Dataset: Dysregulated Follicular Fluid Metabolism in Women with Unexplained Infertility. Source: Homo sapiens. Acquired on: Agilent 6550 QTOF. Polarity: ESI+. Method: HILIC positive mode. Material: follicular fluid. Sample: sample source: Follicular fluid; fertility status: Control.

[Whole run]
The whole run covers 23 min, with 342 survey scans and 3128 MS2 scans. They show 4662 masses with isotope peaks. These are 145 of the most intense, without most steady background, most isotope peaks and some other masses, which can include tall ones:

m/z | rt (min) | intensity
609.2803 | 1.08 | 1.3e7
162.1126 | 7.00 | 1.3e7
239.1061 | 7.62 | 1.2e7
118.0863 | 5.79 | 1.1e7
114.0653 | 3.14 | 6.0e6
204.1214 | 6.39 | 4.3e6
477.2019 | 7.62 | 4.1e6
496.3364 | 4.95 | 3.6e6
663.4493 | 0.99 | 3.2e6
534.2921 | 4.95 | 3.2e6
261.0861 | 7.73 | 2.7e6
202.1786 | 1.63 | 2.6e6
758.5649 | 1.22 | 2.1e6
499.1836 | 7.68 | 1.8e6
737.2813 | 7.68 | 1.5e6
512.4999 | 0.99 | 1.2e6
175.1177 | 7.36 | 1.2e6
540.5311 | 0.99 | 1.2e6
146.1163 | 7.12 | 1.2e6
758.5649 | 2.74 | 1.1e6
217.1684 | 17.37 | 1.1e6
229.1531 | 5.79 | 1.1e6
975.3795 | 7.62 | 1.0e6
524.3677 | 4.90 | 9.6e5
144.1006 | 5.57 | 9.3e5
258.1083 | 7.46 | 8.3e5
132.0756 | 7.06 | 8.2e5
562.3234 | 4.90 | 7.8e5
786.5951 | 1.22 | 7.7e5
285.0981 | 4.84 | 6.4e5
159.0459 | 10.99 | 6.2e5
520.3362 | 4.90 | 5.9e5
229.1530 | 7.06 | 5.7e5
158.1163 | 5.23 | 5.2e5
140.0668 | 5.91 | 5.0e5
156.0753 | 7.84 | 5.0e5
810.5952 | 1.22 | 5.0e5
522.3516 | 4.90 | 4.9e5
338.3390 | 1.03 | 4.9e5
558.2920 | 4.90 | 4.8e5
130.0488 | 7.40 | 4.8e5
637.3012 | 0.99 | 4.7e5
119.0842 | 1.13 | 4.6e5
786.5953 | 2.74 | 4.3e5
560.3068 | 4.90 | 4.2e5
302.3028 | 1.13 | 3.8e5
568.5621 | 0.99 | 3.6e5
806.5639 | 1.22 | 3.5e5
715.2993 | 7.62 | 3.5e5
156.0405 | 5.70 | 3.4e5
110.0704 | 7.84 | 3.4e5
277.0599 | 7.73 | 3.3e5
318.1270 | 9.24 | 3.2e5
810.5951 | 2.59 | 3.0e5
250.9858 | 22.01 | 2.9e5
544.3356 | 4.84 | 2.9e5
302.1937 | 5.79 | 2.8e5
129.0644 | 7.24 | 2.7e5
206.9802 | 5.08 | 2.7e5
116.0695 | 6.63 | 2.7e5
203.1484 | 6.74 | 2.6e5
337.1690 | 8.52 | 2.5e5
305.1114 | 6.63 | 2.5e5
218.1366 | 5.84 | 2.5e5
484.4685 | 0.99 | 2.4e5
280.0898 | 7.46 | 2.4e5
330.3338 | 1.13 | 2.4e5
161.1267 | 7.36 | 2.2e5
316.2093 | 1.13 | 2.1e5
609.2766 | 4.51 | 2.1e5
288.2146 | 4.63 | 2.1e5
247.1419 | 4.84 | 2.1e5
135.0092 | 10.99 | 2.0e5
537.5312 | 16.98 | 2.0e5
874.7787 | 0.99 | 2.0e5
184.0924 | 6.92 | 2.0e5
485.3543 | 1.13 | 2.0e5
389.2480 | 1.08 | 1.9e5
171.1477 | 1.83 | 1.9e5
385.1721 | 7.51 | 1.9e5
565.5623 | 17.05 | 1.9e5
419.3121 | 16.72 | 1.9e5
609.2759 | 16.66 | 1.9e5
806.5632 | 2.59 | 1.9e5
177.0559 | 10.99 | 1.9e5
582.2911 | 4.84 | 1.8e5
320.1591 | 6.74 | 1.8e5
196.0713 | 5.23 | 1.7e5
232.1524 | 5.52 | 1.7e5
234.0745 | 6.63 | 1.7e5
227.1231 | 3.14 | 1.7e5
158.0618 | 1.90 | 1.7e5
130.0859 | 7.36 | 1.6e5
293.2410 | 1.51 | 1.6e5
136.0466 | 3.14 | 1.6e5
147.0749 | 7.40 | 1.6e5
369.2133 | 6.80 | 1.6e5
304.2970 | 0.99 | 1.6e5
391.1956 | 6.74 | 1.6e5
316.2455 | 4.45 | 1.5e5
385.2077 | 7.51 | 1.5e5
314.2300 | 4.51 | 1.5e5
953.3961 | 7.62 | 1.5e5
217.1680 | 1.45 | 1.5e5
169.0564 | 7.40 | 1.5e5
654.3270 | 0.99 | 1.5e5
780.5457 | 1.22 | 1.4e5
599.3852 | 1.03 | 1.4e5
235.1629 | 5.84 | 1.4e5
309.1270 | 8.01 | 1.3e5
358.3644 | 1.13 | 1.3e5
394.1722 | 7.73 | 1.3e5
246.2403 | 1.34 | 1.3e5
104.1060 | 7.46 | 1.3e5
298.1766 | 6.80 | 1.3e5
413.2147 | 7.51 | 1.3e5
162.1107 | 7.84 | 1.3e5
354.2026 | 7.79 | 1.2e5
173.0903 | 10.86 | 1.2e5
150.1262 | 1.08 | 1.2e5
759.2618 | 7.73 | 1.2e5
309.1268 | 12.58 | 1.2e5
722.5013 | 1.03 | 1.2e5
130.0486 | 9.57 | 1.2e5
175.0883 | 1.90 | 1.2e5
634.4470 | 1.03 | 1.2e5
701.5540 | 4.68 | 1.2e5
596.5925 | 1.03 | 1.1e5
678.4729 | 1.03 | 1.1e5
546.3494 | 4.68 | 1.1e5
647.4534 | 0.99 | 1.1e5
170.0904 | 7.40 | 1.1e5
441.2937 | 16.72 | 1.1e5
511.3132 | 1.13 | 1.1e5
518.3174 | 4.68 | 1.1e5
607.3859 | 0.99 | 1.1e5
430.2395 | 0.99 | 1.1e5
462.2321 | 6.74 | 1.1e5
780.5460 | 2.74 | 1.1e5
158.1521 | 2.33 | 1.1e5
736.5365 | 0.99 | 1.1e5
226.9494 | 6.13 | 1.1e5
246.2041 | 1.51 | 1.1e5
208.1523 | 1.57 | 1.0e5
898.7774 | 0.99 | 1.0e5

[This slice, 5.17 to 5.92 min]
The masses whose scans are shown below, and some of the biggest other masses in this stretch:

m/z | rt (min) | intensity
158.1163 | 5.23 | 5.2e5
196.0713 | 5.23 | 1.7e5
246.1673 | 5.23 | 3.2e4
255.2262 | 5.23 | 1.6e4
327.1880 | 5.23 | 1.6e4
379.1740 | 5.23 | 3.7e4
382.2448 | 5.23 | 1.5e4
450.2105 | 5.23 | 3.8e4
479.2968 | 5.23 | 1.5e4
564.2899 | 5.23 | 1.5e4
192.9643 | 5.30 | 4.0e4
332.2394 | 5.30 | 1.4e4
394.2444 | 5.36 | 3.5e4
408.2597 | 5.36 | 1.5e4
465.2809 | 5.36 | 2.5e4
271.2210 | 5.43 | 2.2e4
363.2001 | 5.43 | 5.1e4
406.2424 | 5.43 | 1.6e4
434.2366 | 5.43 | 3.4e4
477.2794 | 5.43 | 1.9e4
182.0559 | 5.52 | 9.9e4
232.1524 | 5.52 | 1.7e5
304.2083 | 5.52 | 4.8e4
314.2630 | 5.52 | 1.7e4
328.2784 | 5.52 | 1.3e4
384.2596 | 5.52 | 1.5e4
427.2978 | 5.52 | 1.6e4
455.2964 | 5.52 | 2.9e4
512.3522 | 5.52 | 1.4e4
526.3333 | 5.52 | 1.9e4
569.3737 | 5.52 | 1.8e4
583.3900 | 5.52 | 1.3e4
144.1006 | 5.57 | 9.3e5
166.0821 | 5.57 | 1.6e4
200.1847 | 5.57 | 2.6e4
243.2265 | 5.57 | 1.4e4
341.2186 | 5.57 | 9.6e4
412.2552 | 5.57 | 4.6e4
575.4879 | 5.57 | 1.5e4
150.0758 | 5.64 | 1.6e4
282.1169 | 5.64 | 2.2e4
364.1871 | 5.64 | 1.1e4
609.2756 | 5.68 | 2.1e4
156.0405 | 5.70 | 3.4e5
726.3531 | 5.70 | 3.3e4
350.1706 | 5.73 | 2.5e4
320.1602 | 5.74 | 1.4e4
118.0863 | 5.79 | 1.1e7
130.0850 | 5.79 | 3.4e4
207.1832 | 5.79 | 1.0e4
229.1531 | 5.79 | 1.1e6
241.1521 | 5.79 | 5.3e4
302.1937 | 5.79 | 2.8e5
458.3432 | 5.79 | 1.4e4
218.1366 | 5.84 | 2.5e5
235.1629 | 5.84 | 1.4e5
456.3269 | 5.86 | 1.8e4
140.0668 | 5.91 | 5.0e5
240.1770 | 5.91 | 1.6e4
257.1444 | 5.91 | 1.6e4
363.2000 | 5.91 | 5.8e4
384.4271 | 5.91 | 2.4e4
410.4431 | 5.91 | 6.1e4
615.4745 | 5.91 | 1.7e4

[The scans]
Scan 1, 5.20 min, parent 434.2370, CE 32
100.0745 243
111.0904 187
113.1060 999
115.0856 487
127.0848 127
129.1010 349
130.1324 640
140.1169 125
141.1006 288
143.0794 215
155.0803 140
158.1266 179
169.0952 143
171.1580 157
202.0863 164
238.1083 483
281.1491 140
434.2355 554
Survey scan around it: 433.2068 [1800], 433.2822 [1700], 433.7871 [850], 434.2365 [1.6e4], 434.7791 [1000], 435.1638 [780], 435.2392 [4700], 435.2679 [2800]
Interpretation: By mass alone: 171.1580 C8H19N4+, 158.1266 C7H16N3O+, 143.0794 C6H11N2O2+, 140.1169 C7H14N3+, 130.1324 C6H16N3+, 115.0856 C5H11N2O+, 113.1060 C6H13N2+, 111.0904 C6H11N2+. Formula: undetermined. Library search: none.

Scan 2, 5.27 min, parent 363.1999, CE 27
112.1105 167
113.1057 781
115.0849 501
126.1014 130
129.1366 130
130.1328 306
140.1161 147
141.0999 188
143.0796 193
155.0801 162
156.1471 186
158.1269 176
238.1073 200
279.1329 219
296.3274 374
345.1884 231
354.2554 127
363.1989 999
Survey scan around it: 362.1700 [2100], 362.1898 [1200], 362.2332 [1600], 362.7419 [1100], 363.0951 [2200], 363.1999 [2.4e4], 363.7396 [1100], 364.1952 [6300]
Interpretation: Mass differences fit H2O to 345.1884. By mass alone: 158.1269 C7H16N3O+, 143.0796 C6H11N2O2+, 140.1161 C7H14N3+, 130.1328 C6H16N3+, 129.1366 C7H17N2+, 126.1014 C6H12N3+, 115.0849 C5H11N2O+, 113.1057 C6H13N2+, 112.1105 C7H14N+. Formula: undetermined. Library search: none.

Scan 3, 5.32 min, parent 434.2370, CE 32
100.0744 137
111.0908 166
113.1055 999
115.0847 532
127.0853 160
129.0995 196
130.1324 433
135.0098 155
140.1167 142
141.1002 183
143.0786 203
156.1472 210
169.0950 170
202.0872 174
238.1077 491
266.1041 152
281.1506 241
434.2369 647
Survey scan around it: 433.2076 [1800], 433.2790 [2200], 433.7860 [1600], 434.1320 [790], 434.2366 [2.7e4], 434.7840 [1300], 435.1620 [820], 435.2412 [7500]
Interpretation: By mass alone: 140.1167 C7H14N3+, 130.1324 C6H16N3+, 115.0847 C5H11N2O+, 113.1055 C6H13N2+, 111.0908 C6H11N2+. Formula: undetermined. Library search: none.

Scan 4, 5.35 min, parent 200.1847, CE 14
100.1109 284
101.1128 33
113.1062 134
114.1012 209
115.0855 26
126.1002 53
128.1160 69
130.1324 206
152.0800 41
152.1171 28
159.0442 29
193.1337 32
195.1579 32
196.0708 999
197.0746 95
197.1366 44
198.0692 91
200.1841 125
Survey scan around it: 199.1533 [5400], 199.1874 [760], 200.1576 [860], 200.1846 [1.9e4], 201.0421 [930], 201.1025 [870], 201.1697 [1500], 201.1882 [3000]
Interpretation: By mass alone: 130.1324 C6H16N3+, 114.1012 C5H12N3+, 113.1062 C6H13N2+. Formula: undetermined. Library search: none.

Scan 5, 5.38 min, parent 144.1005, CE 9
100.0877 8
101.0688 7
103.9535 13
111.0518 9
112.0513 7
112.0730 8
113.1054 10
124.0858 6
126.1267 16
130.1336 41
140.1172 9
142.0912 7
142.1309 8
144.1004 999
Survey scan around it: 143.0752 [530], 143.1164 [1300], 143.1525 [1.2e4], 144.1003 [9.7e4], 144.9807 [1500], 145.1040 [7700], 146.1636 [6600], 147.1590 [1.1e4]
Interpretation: Ion formula probably C7H14NO2+. Another ion of the same compound would help confirm this.

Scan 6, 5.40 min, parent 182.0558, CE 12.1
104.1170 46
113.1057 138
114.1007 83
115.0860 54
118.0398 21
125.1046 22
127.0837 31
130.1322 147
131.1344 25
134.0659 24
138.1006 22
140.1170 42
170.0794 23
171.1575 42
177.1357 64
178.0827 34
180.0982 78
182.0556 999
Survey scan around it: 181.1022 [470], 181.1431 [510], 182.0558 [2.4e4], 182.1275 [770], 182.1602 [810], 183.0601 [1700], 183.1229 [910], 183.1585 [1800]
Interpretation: Elutes with scan 5, and the two masses fit one molecule, C7H13NO2, as [M+H]+ there and [M+K]+ here. That would make the ion C7H13KNO2+.

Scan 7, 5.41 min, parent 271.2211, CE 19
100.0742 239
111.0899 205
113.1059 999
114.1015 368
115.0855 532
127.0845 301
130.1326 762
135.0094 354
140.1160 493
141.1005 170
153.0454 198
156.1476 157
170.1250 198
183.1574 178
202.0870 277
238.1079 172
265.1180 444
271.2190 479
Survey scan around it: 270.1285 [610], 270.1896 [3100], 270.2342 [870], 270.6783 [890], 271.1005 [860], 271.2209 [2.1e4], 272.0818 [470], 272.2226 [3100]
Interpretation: By mass alone: 156.1476 C8H18N3+, 130.1326 C6H16N3+, 114.1015 C5H12N3+. Formula: undetermined. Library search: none.

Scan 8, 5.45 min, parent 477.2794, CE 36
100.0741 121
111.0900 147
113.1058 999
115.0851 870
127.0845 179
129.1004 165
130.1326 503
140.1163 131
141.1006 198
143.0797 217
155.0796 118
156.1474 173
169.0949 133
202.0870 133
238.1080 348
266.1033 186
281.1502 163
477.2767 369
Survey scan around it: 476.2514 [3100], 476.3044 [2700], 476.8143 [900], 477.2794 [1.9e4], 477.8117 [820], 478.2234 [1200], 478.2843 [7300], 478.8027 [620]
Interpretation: By mass alone: 156.1474 C8H18N3+, 143.0797 C6H11N2O2+, 140.1163 C7H14N3+, 130.1326 C6H16N3+, 115.0851 C5H11N2O+, 113.1058 C6H13N2+, 111.0900 C6H11N2+. Formula: undetermined. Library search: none.

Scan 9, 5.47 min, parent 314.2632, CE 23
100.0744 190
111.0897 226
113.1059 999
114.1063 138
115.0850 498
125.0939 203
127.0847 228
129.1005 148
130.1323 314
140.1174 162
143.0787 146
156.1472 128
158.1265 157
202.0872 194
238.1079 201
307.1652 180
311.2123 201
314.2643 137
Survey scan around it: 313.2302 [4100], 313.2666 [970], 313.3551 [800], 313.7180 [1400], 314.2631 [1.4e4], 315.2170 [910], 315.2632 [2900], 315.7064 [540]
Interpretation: By mass alone: 113.1059 C6H13N2+. Formula: undetermined. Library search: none.

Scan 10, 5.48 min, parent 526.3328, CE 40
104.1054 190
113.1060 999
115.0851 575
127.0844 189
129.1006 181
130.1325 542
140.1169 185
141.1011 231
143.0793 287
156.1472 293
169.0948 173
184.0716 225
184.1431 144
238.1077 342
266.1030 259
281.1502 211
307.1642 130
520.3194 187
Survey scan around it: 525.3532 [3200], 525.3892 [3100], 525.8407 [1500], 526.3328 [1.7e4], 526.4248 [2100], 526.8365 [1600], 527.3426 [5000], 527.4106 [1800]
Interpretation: By mass alone: 140.1169 C7H14N3+, 130.1325 C6H16N3+, 115.0851 C5H11N2O+, 113.1060 C6H13N2+, 104.1054 C5H14NO+. Possible markers: 104.1054 (choline). Formula: undetermined. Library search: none.

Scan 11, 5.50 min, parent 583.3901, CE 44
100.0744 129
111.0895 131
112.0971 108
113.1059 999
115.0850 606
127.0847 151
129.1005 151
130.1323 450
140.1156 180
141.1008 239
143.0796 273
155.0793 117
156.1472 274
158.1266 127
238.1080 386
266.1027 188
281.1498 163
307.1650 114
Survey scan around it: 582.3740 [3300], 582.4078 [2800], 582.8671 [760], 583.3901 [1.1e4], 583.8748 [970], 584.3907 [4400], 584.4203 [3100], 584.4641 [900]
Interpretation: By mass alone: 158.1266 C7H16N3O+, 143.0796 C6H11N2O2+, 130.1323 C6H16N3+, 115.0850 C5H11N2O+, 113.1059 C6H13N2+. Formula: undetermined. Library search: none.

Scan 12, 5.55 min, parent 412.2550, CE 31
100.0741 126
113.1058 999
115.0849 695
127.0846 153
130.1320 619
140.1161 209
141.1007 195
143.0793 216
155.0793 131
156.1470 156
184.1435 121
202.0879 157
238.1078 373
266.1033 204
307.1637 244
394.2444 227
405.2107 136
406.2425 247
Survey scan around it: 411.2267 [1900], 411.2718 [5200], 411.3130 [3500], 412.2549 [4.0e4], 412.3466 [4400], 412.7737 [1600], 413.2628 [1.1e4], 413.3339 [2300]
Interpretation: Mass differences fit H2O to 394.2444. By mass alone: 140.1161 C7H14N3+, 130.1320 C6H16N3+, 115.0849 C5H11N2O+, 113.1058 C6H13N2+. Formula: undetermined. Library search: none.

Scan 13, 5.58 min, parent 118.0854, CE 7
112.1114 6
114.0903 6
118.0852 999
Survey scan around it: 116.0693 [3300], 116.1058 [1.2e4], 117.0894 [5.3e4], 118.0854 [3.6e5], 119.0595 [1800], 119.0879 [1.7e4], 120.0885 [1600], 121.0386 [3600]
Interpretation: Ion formula probably C5H12NO2+.

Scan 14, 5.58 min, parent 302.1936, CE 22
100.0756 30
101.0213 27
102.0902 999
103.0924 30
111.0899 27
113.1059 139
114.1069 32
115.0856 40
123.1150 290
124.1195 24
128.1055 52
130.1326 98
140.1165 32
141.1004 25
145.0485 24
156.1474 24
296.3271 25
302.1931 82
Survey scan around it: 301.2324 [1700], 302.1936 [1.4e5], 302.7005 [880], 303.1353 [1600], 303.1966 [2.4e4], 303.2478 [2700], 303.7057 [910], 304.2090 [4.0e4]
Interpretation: Tentatively CC1(C)CC(OC(=O)CCC(=O)O)CC(C)(C)N1CCO (C15H27NO5, [M+H]+). A better scan would help confirm this.
Structure candidates for C15H27NO5 [M+H]+, most likely first: CC1(C)CC(OC(=O)CCC(=O)O)CC(C)(C)N1CCO 60% | CC1(C)CC(O)CC(C)(C)N1CCOC(=O)CCC(=O)O 4% | CCON1C(C)(C)CC(OC(=O)CCC(=O)O)CC1(C)C 3% | CC(O)N1C(C)(C)CC(OC(=O)CCC(=O)O)CC1(C)C 3% | none of these 30%
Annotated peaks: 102.0902 C5H12NO+ | 123.1150 C9H15+ | 128.1055 C7H14NO+ | 302.1931 C15H28NO5+ precursor

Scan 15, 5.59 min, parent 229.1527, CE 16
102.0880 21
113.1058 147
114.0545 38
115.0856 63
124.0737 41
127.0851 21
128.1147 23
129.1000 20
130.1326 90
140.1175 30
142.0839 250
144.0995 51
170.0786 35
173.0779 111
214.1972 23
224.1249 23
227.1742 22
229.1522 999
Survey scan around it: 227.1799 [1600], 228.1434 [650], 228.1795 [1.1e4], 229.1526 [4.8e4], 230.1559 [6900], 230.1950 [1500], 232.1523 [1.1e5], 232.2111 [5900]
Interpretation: Ion formula probably C11H21N2O3+. A better scan would help confirm this.

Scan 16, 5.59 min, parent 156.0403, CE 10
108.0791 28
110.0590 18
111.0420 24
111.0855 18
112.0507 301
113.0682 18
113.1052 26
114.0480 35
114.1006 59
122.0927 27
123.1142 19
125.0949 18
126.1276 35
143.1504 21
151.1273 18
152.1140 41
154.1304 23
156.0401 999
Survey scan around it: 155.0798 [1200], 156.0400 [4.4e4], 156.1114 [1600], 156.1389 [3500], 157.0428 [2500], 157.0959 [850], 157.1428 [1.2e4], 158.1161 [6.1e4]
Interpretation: Composition C3H11NO4P+; not identified further. A better scan would help confirm this.

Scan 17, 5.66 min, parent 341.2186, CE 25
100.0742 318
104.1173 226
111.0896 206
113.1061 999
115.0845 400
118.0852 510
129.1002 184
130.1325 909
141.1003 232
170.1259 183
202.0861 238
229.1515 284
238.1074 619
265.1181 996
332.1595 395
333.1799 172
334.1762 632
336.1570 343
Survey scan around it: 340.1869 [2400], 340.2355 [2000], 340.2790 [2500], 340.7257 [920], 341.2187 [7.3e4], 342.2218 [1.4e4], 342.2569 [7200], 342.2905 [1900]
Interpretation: By mass alone: 130.1325 C6H16N3+, 118.0852 C5H12NO2+, 113.1061 C6H13N2+, 104.1173 C4H14N3+. Formula: undetermined. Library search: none.

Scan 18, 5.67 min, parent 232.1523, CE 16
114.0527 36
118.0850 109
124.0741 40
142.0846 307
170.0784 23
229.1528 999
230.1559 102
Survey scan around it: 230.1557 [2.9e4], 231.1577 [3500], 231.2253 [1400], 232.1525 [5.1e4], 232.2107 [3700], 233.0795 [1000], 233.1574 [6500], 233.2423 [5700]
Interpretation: Ion formula probably C11H22NO4+. A better scan would help confirm this. Some main peaks are unassigned, so the spectrum may be mixed.

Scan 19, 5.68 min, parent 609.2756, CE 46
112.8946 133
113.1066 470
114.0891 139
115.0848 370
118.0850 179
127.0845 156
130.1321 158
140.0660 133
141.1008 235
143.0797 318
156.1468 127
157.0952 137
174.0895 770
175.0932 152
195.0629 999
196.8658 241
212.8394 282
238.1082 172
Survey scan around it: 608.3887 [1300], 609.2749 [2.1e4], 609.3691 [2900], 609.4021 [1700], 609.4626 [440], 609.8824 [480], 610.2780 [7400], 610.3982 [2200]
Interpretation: Tentatively Reserpine, COC(=O)C1C2CC3c4[nH]c5cc(OC)ccc5c4CCN3CC2CC(OC(=O)c2cc(OC)c(OC)c(OC)c2)C1OC (C33H40N2O9, [M+H]+).
Structure candidates for C33H40N2O9 [M+H]+, most likely first: Reserpine, COC(=O)C1C2CC3c4[nH]c5cc(OC)ccc5c4CCN3CC2CC(OC(=O)c2cc(OC)c(OC)c(OC)c2)C1OC 58% | Methoserpidine, COC(=O)C1C2CC3c4[nH]c5ccc(OC)cc5c4CCN3CC2CC(OC(=O)c2cc(OC)c(OC)c(OC)c2)C1OC 20% | none of these 22%
Annotated peaks: 113.1066 C6H13N2+ | 115.0848 C5H11N2O+ | 118.0850 C5H12NO2+ | 141.1008 C7H13N2O+ | 143.0797 C6H11N2O2+ | 157.0952 C7H13N2O2+ | 174.0895 C11H12NO+ | 195.0629 C10H11O4+ | 238.1082 C15H14N2O+•

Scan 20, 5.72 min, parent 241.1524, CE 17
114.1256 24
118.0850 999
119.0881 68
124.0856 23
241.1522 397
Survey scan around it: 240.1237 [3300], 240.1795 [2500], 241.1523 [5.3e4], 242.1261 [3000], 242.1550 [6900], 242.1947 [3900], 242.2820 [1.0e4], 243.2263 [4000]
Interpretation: By mass alone: 118.0850 C5H12NO2+. Tentative formulas, best first: C12H21N2O3+, score 0.71. The first would be C12H20N2O3 as [M+H]+. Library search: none.

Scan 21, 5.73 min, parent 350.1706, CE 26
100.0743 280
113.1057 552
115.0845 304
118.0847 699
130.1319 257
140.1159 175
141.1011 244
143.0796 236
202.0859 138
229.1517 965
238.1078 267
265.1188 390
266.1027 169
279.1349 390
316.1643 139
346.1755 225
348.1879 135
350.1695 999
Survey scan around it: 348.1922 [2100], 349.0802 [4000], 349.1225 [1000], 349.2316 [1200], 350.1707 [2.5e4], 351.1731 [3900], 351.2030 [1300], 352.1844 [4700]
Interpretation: By mass alone: 143.0796 C6H11N2O2+, 130.1319 C6H16N3+, 118.0847 C5H12NO2+, 113.1057 C6H13N2+. Formula: undetermined. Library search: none.

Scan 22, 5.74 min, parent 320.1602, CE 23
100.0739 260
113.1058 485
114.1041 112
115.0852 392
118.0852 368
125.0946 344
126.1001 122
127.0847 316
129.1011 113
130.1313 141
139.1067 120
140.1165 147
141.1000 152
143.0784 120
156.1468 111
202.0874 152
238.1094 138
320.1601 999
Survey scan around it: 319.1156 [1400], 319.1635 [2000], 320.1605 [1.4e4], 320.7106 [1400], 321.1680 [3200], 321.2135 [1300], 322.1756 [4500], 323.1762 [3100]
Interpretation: By mass alone: 140.1165 C7H14N3+, 118.0852 C5H12NO2+, 115.0852 C5H11N2O+, 113.1058 C6H13N2+. Formula: undetermined. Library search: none.

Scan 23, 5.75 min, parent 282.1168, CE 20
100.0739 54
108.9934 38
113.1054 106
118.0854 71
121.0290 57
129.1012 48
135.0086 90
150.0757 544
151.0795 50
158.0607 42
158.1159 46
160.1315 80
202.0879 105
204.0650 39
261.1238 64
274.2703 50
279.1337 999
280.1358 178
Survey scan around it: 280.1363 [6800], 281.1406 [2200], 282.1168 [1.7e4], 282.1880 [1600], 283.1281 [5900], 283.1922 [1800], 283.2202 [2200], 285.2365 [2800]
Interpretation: Ion formula probably C10H20NO8+. The call may need more than this one scan. Some main peaks are unassigned, so the spectrum may be mixed.

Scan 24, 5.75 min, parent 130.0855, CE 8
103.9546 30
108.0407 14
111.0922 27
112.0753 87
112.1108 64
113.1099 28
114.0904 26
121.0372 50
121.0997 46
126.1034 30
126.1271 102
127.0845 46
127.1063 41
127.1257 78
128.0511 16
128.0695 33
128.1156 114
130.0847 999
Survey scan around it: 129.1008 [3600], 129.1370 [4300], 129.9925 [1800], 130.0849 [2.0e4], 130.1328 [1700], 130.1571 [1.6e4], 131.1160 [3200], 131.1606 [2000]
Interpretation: Ion formula probably C6H12NO2+.

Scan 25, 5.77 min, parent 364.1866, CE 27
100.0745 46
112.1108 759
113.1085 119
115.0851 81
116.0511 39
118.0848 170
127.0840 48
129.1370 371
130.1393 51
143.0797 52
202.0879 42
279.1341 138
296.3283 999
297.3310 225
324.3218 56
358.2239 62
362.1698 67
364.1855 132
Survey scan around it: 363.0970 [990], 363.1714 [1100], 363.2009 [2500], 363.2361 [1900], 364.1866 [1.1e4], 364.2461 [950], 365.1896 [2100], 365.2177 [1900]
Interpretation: By mass alone: 143.0797 C6H11N2O2+, 129.1370 C7H17N2+, 118.0848 C5H12NO2+, 115.0851 C5H11N2O+, 112.1108 C7H14N+. Formula: undetermined. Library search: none.

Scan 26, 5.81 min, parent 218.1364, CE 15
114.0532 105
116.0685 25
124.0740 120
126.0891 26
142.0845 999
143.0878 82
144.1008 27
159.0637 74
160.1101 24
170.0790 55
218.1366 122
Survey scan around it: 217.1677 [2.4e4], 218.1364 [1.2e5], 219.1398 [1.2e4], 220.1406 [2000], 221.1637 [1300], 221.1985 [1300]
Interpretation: Composition C10H20NO4+; not identified further.
Annotated peaks: 114.0532 C5H8NO2+ | 124.0740 C7H10NO+ | 142.0845 C7H12NO2+ | 159.0637 C7H11O4+ | 170.0790 C8H12NO3+ | 218.1366 C10H20NO4+ precursor

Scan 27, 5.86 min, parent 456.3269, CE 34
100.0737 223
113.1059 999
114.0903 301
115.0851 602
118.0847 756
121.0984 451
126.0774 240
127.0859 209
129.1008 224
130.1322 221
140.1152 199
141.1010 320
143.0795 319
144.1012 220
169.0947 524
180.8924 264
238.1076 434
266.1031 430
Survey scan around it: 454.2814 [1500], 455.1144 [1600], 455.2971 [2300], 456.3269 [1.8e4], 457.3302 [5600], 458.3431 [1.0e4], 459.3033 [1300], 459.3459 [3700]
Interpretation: By mass alone: 144.1012 C7H14NO2+, 143.0795 C6H11N2O2+, 130.1322 C6H16N3+, 127.0859 C6H11N2O+, 118.0847 C5H12NO2+, 115.0851 C5H11N2O+, 113.1059 C6H13N2+. Formula: undetermined. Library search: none.

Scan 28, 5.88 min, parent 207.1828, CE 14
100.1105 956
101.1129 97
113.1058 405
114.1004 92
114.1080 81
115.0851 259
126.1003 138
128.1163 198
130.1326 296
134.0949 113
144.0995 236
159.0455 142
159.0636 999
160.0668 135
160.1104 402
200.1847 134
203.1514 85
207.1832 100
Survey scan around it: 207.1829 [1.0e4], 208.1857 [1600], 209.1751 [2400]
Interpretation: By mass alone: 134.0949 C9H12N+, 113.1058 C6H13N2+, 100.1105 C6H14N+. Formula: undetermined. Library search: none.

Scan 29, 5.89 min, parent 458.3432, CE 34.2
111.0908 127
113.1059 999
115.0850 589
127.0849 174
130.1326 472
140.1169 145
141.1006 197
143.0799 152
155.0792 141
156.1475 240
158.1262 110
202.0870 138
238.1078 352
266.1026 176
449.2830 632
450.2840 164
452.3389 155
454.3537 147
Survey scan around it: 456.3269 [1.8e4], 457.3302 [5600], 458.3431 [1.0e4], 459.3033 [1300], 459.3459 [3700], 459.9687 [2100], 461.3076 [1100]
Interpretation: By mass alone: 156.1475 C8H18N3+, 143.0799 C6H11N2O2+, 140.1169 C7H14N3+, 130.1326 C6H16N3+, 115.0850 C5H11N2O+, 113.1059 C6H13N2+, 111.0908 C6H11N2+. Formula: undetermined. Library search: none.

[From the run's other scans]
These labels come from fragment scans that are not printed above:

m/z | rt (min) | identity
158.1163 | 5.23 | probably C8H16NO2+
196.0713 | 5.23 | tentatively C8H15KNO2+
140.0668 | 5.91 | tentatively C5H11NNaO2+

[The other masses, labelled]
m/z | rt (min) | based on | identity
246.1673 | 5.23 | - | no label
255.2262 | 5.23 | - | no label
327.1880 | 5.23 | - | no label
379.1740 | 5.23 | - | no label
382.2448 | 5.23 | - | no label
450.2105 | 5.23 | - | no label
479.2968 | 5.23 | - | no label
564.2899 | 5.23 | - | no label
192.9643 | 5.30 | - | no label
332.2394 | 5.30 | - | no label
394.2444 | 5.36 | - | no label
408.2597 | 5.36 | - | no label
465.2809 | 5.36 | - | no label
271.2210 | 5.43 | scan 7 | no label
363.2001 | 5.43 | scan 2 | no label
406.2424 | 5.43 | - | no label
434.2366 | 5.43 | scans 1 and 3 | no label
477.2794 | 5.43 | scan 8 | no label
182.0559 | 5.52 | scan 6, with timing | probably [M+K]+ of the molecule that gives 144.1006 (tentatively C7H13NO2)
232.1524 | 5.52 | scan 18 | tentatively C11H22NO4+ (the spectrum may be mixed)
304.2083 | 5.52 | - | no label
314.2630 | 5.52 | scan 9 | no label
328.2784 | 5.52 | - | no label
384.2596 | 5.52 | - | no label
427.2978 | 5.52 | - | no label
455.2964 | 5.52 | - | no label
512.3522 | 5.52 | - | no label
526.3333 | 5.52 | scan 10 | no label
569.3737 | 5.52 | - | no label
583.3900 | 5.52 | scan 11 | no label
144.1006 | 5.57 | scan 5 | tentatively C7H14NO2+, which with 166.0821 and 182.0559 fits [M+H]+ of C7H13NO2
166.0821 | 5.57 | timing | probably [M+Na]+ of the molecule that gives 144.1006 (tentatively C7H13NO2)
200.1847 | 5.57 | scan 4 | no label
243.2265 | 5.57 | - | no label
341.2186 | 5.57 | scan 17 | no label
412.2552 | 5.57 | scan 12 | no label
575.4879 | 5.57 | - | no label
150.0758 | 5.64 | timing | probably an in-source fragment of the molecule that gives 282.1169 (tentatively C10H20NO8+)
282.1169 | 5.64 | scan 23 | tentatively C10H20NO8+ (the spectrum may be mixed)
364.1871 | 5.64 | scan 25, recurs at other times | no label (perhaps background, or a peak's tail)
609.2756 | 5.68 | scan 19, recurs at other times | tentatively Reserpine, C33H40N2O9 [M+H]+, often an added standard (perhaps background, or a peak's tail)
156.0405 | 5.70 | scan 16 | probably C3H11NO4P+
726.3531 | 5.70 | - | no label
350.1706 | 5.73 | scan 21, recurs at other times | no label (perhaps background, or a peak's tail)
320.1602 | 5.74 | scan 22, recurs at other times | no label (perhaps background, or a peak's tail)
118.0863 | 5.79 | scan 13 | tentatively C5H12NO2+
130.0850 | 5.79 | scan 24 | tentatively C6H12NO2+
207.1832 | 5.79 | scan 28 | no label
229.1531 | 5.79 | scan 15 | tentatively C11H21N2O3+
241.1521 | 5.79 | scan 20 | no label
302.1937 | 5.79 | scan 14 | tentatively CC1(C)CC(OC(=O)CCC(=O)O)CC(C)(C)N1CCO, C15H27NO5 [M+H]+, usually a lab contaminant
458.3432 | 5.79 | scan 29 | no label
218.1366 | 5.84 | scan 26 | C10H20NO4+
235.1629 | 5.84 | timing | probably [2M+H]+ of the molecule that gives 140.0668 (tentatively C5H11NO2)
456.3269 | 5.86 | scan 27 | no label
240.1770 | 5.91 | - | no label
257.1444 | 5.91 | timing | probably [2M+Na]+ of the molecule that gives 140.0668 (tentatively C5H11NO2)
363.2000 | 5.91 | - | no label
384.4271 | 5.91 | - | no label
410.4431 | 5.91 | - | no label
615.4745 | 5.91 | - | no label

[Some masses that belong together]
- At 5.57 min, 3 masses probably come from one molecule, C7H13NO2: 144.1006 [M+H]+, 166.0821 [M+Na]+ and 182.0559 [M+K]+.
- At 5.91 min, 3 masses probably come from one molecule, C5H11NO2: 140.0668 [M+Na]+, 235.1629 [2M+H]+ and 257.1444 [2M+Na]+.